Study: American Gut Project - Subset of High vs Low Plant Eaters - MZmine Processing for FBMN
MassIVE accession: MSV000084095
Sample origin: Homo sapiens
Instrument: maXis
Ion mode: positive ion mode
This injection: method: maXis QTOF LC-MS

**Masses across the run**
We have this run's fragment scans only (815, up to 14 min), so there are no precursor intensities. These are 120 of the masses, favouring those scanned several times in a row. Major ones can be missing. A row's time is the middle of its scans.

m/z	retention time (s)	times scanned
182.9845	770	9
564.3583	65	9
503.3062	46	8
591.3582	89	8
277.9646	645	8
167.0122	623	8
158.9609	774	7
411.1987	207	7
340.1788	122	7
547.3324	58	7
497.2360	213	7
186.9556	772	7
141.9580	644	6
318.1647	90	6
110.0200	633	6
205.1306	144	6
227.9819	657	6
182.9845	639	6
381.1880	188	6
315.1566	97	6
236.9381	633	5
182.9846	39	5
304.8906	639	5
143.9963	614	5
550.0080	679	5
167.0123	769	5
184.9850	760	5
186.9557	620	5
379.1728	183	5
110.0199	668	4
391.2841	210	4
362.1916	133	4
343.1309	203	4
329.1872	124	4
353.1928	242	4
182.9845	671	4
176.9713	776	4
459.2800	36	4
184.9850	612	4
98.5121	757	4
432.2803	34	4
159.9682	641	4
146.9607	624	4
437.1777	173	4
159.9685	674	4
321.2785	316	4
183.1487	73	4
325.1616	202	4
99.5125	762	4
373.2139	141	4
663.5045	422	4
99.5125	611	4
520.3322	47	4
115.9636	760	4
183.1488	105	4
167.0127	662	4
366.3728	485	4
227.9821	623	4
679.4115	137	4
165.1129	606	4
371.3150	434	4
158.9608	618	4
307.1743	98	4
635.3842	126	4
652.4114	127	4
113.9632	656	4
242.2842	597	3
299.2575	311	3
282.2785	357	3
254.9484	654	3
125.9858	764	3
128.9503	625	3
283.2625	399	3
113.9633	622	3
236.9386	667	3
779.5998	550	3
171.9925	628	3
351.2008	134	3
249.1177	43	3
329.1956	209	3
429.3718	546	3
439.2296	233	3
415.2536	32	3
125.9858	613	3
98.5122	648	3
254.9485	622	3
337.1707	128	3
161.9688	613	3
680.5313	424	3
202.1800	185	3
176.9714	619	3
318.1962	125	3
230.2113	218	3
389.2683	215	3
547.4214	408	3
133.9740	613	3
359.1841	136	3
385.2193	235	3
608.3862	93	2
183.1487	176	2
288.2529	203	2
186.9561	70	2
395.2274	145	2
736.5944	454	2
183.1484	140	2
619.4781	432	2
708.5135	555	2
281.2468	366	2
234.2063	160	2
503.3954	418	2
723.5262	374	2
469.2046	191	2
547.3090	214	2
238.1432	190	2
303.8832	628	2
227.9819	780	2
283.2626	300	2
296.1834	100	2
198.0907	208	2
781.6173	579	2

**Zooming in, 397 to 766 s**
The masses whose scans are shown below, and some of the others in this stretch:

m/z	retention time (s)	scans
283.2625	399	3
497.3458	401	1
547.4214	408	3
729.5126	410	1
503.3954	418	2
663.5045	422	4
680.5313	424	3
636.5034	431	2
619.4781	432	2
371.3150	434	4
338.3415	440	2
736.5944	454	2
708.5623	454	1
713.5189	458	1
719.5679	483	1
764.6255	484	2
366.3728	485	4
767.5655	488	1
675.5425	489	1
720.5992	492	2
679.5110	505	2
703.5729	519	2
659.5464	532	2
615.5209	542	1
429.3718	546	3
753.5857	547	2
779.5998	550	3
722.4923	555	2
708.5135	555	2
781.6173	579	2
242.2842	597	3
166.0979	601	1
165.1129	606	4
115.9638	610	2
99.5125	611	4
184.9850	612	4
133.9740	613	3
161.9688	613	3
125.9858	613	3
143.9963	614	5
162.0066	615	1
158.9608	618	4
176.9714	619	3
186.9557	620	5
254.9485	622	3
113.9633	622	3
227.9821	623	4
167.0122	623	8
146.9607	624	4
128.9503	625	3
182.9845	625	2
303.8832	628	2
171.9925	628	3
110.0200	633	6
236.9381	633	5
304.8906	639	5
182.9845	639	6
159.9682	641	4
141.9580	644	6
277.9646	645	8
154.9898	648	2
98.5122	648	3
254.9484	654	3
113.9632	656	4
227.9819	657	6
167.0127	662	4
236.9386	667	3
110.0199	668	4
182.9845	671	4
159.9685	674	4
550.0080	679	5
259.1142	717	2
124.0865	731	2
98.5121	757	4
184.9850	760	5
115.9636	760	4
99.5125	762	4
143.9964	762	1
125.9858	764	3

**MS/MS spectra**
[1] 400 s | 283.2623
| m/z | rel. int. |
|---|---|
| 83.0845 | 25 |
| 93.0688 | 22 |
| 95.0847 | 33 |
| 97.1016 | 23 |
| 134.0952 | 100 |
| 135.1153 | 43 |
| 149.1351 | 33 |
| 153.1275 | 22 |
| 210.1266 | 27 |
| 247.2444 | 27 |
The ion is C18H35O2+.

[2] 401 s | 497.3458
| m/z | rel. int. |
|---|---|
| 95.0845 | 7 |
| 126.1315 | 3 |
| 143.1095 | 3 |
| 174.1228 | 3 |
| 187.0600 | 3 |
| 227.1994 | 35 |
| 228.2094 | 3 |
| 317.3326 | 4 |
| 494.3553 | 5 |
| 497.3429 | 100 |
Best ion formula, uncertain: C28H49O7+. (p = 0.59).
Ranked candidates for C28H48O7 [M+H]+:
  CCCCCCCCCCCC(=O)OCCOCCOCCOCCOCCOc1ccccc1: 21%
  not listed: 79%
Assigned peaks:
  95.0845 = C7H11+
  187.0600 = C8H11O5+
  227.1994 = C14H27O2+
  497.3429 = C28H49O7+ (precursor)

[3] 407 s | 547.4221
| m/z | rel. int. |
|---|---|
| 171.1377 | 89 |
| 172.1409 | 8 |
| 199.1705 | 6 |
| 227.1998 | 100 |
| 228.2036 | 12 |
Tentatively CCCCCCCCCCCC(=O)OCCOCCOCCOCCOCCOC(=O)CCCCCCC or a related isomer (C30H58O8, [M+H]+). (p = 0.70). Class: Glycerolipids.
Assigned peaks:
  171.1377 = C10H19O2+
  227.1998 = C14H27O2+

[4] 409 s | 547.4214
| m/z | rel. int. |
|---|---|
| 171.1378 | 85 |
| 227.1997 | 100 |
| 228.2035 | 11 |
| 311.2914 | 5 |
Tentatively CCCCCCCCCCCC(=O)OCCOCCOCCOCCOCCOC(=O)CCCCCCC or a related isomer (C30H58O8, [M+H]+). (p = 0.70). Class: Glycerolipids.
Assigned peaks:
  171.1378 = C10H19O2+
  227.1997 = C14H27O2+

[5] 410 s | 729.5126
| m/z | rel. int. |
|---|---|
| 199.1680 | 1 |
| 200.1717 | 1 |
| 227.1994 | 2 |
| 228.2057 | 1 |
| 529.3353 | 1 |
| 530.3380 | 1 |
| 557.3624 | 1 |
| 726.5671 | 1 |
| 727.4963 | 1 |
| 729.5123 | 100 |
Best ion formula, uncertain: C38H74NaO11+. Another ion of the same compound would help confirm this. (p = 0.55).
Assigned peaks:
  199.1680 = C12H23O2+
  227.1994 = C14H27O2+
  529.3353 = C26H50NaO9+
  557.3624 = C28H54NaO9+ (loss of C10H20O2)
  729.5123 = C38H74NaO11+ (precursor)

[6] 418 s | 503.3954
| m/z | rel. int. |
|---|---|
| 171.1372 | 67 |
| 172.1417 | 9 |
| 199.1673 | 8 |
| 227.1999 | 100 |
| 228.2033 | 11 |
Tentatively CCCCCCCCCCCC(=O)OCCOCCOCCOCCOC(=O)CCCCCCC or a related isomer (C28H54O7, [M+H]+). (p = 0.67).
Assigned peaks:
  171.1372 = C10H19O2+
  227.1999 = C14H27O2+

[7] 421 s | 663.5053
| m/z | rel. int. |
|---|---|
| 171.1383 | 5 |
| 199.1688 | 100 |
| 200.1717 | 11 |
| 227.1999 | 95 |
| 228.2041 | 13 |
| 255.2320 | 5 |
Best ion formula, uncertain: C36H71O10+. Another ion of the same compound would help confirm this. (p = 0.90).
Assigned peaks:
  171.1383 = C10H19O2+
  199.1688 = C12H23O2+
  227.1999 = C14H27O2+
  255.2320 = C16H31O2+

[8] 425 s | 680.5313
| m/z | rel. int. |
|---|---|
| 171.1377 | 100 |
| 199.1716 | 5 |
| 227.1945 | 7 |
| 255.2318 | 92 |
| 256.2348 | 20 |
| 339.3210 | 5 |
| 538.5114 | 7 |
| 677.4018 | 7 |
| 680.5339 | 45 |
Likely formula C36H70O10 ([M+NH4]+, ion C36H74NO10+). (p = 0.89). Class: Fatty Acyls. This scan alone may not settle the call.
Ranked candidates for C36H70O10 [M+NH4]+:
  CCCCCCCCCCCC(=O)OCCOCCOCCOCCOCCOCCOCCOC(=O)CCCCCCCCC: 40%
  CCCCCCCCCCCCCC(=O)OCCOCCOCCOCCOCCOCCOCCOC(=O)CCCCCCC (in silico): 5%
  not listed: 55%
Assigned peaks:
  171.1377 = C10H19O2+
  255.2318 = C16H31O2+
  680.5339 = C36H74NO10+ (precursor)

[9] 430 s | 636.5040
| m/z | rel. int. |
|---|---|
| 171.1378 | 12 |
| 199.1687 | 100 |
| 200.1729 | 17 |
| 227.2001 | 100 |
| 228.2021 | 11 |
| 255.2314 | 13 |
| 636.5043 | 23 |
[M+NH4]+ of C34H66O9; probably CCCCCCCCCCCC(=O)OCCOCCOCCOCCOCCOCCOC(=O)CCCCCCCCC or a near isomer. (p = 0.73).
Assigned peaks:
  171.1378 = C10H19O2+
  199.1687 = C12H23O2+
  227.2001 = C14H27O2+
  255.2314 = C16H31O2+
  636.5043 = C34H70NO9+ (precursor)

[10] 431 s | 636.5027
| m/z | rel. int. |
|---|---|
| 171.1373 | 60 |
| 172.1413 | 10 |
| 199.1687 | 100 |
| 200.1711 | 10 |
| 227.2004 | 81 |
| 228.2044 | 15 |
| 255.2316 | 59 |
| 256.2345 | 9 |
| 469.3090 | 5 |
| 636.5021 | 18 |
[M+NH4]+ of C34H66O9; probably CCCCCCCCCCCC(=O)OCCOCCOCCOCCOCCOCCOC(=O)CCCCCCCCC or a near isomer. (p = 0.72).
Assigned peaks:
  171.1373 = C10H19O2+
  199.1687 = C12H23O2+
  227.2004 = C14H27O2+
  255.2316 = C16H31O2+
  636.5021 = C34H70NO9+ (precursor)

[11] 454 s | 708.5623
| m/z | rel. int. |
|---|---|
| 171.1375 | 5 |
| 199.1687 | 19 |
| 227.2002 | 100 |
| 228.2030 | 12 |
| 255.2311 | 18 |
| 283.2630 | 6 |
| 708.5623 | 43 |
Tentatively CCCCCCCCCCCC(=O)OCCOCCOCCOCCOCCOCCOCCOC(=O)CCCCCCCCCCC or a related isomer (C38H74O10, [M+NH4]+). (p = 0.67). Class: Glycerolipids.
Assigned peaks:
  171.1375 = C10H19O2+
  199.1687 = C12H23O2+
  227.2002 = C14H27O2+
  255.2311 = C16H31O2+
  283.2630 = C18H35O2+
  708.5623 = C38H78NO10+ (precursor)

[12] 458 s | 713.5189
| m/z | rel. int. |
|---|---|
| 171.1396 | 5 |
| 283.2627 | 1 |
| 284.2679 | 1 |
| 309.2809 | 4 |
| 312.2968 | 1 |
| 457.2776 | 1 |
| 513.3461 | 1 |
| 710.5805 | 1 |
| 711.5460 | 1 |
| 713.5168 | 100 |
Appears at about the same time as scan 11, and the two masses fit one molecule, C38H74O10, as [M+NH4]+ there and [M+Na]+ here. That would make the ion C38H74NaO10+.

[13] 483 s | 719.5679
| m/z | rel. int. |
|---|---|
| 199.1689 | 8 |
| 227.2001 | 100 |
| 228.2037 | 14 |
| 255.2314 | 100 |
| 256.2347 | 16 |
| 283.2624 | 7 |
Best ion formula, uncertain: C40H79O10+. Another ion of the same compound would help confirm this. (p = 0.52).
Assigned peaks:
  199.1689 = C12H23O2+
  227.2001 = C14H27O2+
  255.2314 = C16H31O2+
  283.2624 = C18H35O2+

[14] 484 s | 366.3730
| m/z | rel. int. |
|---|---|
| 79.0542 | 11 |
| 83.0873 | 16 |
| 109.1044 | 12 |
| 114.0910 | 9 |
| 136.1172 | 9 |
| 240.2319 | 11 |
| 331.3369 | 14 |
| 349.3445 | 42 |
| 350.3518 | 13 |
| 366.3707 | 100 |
Likely the lipid FA 24:1 amide (C24H47NO, [M+H]+). (p = 0.75).
Assigned peaks:
  79.0542 = C6H7+
  114.0910 = C6H12NO+
  240.2319 = C15H30NO+ (loss of C9H18)
  331.3369 = C24H43+ (loss of H2O + NH3)
  349.3445 = C24H45O+ (loss of NH3)
  366.3707 = C24H48NO+ (precursor)

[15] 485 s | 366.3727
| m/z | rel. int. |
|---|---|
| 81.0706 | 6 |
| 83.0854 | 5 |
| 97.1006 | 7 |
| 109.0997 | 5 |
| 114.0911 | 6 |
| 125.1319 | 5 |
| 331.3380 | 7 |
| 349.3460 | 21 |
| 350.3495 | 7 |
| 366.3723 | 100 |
A weak lead: FA 24:1 amide, C24H47NO, [M+H]+. (p = 0.60).
Assigned peaks:
  81.0706 = C6H9+
  83.0854 = C6H11+
  97.1006 = C7H13+
  114.0911 = C6H12NO+
  125.1319 = C9H17+
  349.3460 = C24H45O+ (loss of NH3)
  366.3723 = C24H48NO+ (precursor)

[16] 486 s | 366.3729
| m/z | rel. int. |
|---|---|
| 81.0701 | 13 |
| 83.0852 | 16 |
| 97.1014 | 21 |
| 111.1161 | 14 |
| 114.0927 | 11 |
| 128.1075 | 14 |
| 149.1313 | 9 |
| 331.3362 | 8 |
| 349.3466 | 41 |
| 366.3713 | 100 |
Likely formula C24H47NO ([M+H]+, ion C24H48NO+). (p = 0.92).
Assigned peaks:
  81.0701 = C6H9+
  83.0852 = C6H11+
  97.1014 = C7H13+
  111.1161 = C8H15+
  128.1075 = C7H14NO+
  149.1313 = C11H17+
  331.3362 = C24H43+ (loss of H2O + NH3)
  349.3466 = C24H45O+ (loss of NH3)
  366.3713 = C24H48NO+ (precursor)

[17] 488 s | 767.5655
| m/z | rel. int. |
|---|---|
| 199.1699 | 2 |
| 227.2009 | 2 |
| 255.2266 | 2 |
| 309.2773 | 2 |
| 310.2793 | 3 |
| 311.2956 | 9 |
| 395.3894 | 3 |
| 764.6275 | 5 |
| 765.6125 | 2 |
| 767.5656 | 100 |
Unknown.

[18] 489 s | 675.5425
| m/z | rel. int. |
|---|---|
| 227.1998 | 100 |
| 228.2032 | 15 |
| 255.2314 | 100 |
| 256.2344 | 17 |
Ranked ion formulas (unconfirmed): C37H76N2O6P+, score 0.35; C38H75O9+, score 0.25.

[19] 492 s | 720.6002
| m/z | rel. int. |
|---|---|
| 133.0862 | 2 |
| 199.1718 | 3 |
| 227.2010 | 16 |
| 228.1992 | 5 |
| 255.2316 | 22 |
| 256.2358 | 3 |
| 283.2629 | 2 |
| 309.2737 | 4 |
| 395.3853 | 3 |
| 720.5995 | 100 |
Unassigned.

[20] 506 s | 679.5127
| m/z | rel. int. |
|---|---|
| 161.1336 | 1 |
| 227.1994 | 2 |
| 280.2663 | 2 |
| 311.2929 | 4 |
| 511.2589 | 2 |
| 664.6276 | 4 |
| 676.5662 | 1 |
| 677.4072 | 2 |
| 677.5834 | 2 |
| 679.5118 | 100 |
Not annotated.

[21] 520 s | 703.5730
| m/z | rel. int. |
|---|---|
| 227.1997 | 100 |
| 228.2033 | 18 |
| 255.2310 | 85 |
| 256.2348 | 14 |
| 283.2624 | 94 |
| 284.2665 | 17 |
[M+H]+ of C40H78O9; probably CCCCCCCCCCCCCCCC(=O)OCCOCCOCCOCCOCCOCCOC(=O)CCCCCCCCCCC or a near isomer. (p = 0.72).
Assigned peaks:
  227.1997 = C14H27O2+
  255.2310 = C16H31O2+
  283.2624 = C18H35O2+

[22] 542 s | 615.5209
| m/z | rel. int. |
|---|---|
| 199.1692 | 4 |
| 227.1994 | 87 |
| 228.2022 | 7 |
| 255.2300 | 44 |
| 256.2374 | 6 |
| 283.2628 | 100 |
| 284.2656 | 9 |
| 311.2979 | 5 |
Best ion formula, uncertain: C36H71O7+. (p = 0.60).
Ranked candidates for C36H70O7 [M+H]+:
  CCCCCCCCCCCCCCCC(=O)OCCOCCOCCOCCOC(=O)CCCCCCCCCCC: 43%
  not listed: 57%
Assigned peaks:
  199.1692 = C12H23O2+
  227.1994 = C14H27O2+
  255.2300 = C16H31O2+
  283.2628 = C18H35O2+

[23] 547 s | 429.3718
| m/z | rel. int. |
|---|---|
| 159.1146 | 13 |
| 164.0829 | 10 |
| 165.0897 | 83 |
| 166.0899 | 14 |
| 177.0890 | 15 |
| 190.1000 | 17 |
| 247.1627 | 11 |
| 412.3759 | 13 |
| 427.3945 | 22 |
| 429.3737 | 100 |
The ion is C29H49O2+.

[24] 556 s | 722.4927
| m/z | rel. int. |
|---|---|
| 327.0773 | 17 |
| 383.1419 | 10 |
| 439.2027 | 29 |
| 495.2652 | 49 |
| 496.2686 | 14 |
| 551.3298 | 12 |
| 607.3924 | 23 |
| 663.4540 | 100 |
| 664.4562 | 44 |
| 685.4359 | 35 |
Best ion formula, uncertain: C44H69NO5P+. (p = 0.58).
Assigned peaks:
  327.0773 = C18H16O4P+
  439.2027 = C26H32O4P+
  495.2652 = C30H40O4P+
  551.3298 = C34H48O4P+ (loss of C10H21NO)
  663.4540 = C42H64O4P+ (loss of C2H5NO)

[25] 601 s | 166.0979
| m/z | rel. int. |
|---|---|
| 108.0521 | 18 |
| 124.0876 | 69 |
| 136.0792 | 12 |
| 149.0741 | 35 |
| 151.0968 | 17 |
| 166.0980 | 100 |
Likely formula C8H11N3O ([M+H]+, ion C8H12N3O+).

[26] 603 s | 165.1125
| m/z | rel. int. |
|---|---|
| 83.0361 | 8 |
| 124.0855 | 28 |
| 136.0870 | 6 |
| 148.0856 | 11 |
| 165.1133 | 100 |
Best ion formula, uncertain: C8H13N4+. This scan alone may not settle the call.

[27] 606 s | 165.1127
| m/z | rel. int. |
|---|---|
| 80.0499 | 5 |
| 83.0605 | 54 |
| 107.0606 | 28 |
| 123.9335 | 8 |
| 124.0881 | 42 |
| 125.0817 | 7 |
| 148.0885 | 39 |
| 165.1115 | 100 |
Possibly a dimer of the ion at 83.0605.

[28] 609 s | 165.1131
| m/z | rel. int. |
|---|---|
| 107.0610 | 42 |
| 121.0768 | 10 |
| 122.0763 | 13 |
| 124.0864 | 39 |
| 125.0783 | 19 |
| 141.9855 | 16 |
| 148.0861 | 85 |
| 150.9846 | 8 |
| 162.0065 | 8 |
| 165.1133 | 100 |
The ion is C8H13N4+. This scan alone may not settle the call. (p = 0.98).
Assigned peaks:
  107.0610 = C6H7N2+ (loss of C2H6N2)
  124.0864 = C6H10N3+ (loss of C2H3N)
  148.0861 = C8H10N3+ (loss of NH3)
  165.1133 = C8H13N4+ (precursor)

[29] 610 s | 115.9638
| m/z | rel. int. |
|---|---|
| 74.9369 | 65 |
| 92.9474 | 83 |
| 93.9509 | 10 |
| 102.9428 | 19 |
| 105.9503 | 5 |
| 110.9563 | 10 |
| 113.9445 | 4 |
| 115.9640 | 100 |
Reads as inorganic or metal-containing ion. (p = 0.80)

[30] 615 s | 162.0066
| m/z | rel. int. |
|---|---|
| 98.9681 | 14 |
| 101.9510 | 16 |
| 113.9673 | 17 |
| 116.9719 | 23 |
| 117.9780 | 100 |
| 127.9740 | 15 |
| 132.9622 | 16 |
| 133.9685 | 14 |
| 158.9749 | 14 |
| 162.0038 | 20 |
Reads as inorganic or metal-containing ion. (p = 0.65)

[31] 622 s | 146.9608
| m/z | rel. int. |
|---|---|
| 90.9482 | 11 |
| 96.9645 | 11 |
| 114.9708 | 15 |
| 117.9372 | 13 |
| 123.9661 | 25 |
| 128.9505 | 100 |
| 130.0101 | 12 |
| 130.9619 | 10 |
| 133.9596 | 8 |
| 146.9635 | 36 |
Reads as inorganic or metal-containing ion. This scan alone may not settle the call. (p = 0.78)

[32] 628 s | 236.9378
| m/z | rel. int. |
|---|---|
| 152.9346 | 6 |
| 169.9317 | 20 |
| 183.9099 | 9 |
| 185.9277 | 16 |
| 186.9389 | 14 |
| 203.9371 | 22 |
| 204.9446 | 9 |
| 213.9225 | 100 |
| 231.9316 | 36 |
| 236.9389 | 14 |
Reads as inorganic or metal-containing ion. (p = 0.80)

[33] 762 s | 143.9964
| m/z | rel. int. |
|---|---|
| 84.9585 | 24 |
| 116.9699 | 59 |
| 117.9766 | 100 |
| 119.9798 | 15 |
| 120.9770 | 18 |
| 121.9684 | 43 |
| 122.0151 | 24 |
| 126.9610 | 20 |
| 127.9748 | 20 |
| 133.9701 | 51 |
Reads as inorganic or metal-containing ion. (p = 0.80)

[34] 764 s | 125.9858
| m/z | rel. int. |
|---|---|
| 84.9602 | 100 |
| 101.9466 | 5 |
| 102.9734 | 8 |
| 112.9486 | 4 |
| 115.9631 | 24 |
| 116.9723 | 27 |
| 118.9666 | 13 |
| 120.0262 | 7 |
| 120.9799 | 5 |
Reads as inorganic or metal-containing ion. (p = 0.80)

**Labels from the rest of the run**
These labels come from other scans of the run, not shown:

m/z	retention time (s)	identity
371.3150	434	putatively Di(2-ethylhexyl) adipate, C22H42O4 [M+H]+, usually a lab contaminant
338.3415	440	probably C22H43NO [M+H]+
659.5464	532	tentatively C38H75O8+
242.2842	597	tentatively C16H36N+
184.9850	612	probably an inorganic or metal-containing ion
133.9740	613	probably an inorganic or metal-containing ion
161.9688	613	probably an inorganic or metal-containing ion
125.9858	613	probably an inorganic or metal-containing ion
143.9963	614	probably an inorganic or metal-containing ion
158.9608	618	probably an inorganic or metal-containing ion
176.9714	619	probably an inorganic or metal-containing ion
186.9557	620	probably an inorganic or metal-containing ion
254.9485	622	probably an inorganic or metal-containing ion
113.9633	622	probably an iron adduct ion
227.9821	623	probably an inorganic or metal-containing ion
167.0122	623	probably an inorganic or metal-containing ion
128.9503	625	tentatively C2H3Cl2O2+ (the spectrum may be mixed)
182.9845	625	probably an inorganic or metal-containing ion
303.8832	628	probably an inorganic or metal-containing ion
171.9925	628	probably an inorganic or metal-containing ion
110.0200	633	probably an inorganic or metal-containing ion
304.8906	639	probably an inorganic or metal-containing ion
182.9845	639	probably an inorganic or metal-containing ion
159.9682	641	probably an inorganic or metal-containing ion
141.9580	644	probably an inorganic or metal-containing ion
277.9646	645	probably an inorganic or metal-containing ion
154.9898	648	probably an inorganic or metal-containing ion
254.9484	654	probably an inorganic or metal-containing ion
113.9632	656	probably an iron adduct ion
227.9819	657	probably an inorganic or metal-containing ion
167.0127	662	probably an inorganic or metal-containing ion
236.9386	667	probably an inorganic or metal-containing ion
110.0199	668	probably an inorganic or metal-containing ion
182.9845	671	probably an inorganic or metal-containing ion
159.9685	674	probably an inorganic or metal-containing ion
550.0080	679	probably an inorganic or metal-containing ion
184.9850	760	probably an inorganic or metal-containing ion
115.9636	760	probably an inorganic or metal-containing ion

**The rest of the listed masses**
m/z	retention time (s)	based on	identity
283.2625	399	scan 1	probably C18H35O2+
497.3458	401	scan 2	tentatively C28H49O7+
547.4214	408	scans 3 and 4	tentatively CCCCCCCCCCCC(=O)OCCOCCOCCOCCOCCOC(=O)CCCCCCC or an isomer, C30H58O8 [M+H]+, usually a lab contaminant
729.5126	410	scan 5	tentatively C38H74NaO11+
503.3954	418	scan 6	tentatively CCCCCCCCCCCC(=O)OCCOCCOCCOCCOC(=O)CCCCCCC or an isomer, C28H54O7 [M+H]+, usually a lab contaminant
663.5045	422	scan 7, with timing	probably [M+H]+ of the molecule that gives 680.5313 (C36H70O10)
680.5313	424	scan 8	probably C36H70O10 [M+NH4]+
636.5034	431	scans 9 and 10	likely CCCCCCCCCCCC(=O)OCCOCCOCCOCCOCCOCCOC(=O)CCCCCCCCC or an isomer, C34H66O9 [M+NH4]+, usually a lab contaminant
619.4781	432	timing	probably [M+H]+ of the molecule that gives 636.5034 (C34H66O9), usually a lab contaminant
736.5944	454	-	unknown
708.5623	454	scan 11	tentatively CCCCCCCCCCCC(=O)OCCOCCOCCOCCOCCOCCOCCOC(=O)CCCCCCCCCCC or an isomer, C38H74O10 [M+NH4]+, usually a lab contaminant
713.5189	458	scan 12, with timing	probably [M+Na]+ of the molecule that gives 708.5623 (C38H74O10), usually a lab contaminant
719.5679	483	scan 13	tentatively C40H79O10+
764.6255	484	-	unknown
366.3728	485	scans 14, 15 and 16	likely FA 24:1 amide, C24H47NO [M+H]+, usually a lab contaminant
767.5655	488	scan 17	unknown
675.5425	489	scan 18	unknown
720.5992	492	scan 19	unknown
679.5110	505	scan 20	unknown
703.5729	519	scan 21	likely CCCCCCCCCCCCCCCC(=O)OCCOCCOCCOCCOCCOCCOC(=O)CCCCCCCCCCC or an isomer, C40H78O9 [M+H]+, usually a lab contaminant
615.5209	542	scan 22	tentatively C36H71O7+
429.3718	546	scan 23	probably C29H49O2+
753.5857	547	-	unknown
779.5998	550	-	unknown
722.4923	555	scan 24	tentatively C44H69NO5P+
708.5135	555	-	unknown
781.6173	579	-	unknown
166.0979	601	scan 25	probably C8H11N3O [M+H]+
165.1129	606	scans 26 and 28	tentatively C8H13N4+
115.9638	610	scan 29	probably an inorganic or metal-containing ion
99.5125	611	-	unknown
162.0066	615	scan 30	probably an inorganic or metal-containing ion
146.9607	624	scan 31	probably an inorganic or metal-containing ion
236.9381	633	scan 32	probably an inorganic or metal-containing ion
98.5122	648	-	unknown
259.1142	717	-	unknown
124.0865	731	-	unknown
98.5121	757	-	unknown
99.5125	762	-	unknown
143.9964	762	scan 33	probably an inorganic or metal-containing ion
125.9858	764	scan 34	probably an inorganic or metal-containing ion

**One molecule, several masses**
- At 424 s, 2 masses probably come from one molecule, C36H70O10: 680.5313 [M+NH4]+ and 663.5045 [M+H]+.
- At 431 s, 2 masses probably come from one molecule, likely CCCCCCCCCCCC(=O)OCCOCCOCCOCCOCCOCCOC(=O)CCCCCCCCC or an isomer (C34H66O9), usually a lab contaminant: 636.5034 [M+NH4]+ and 619.4781 [M+H]+.
- At 454 s, 2 masses probably come from one molecule, tentatively CCCCCCCCCCCC(=O)OCCOCCOCCOCCOCCOCCOCCOC(=O)CCCCCCCCCCC or an isomer (C38H74O10), usually a lab contaminant: 708.5623 [M+NH4]+ and 713.5189 [M+Na]+.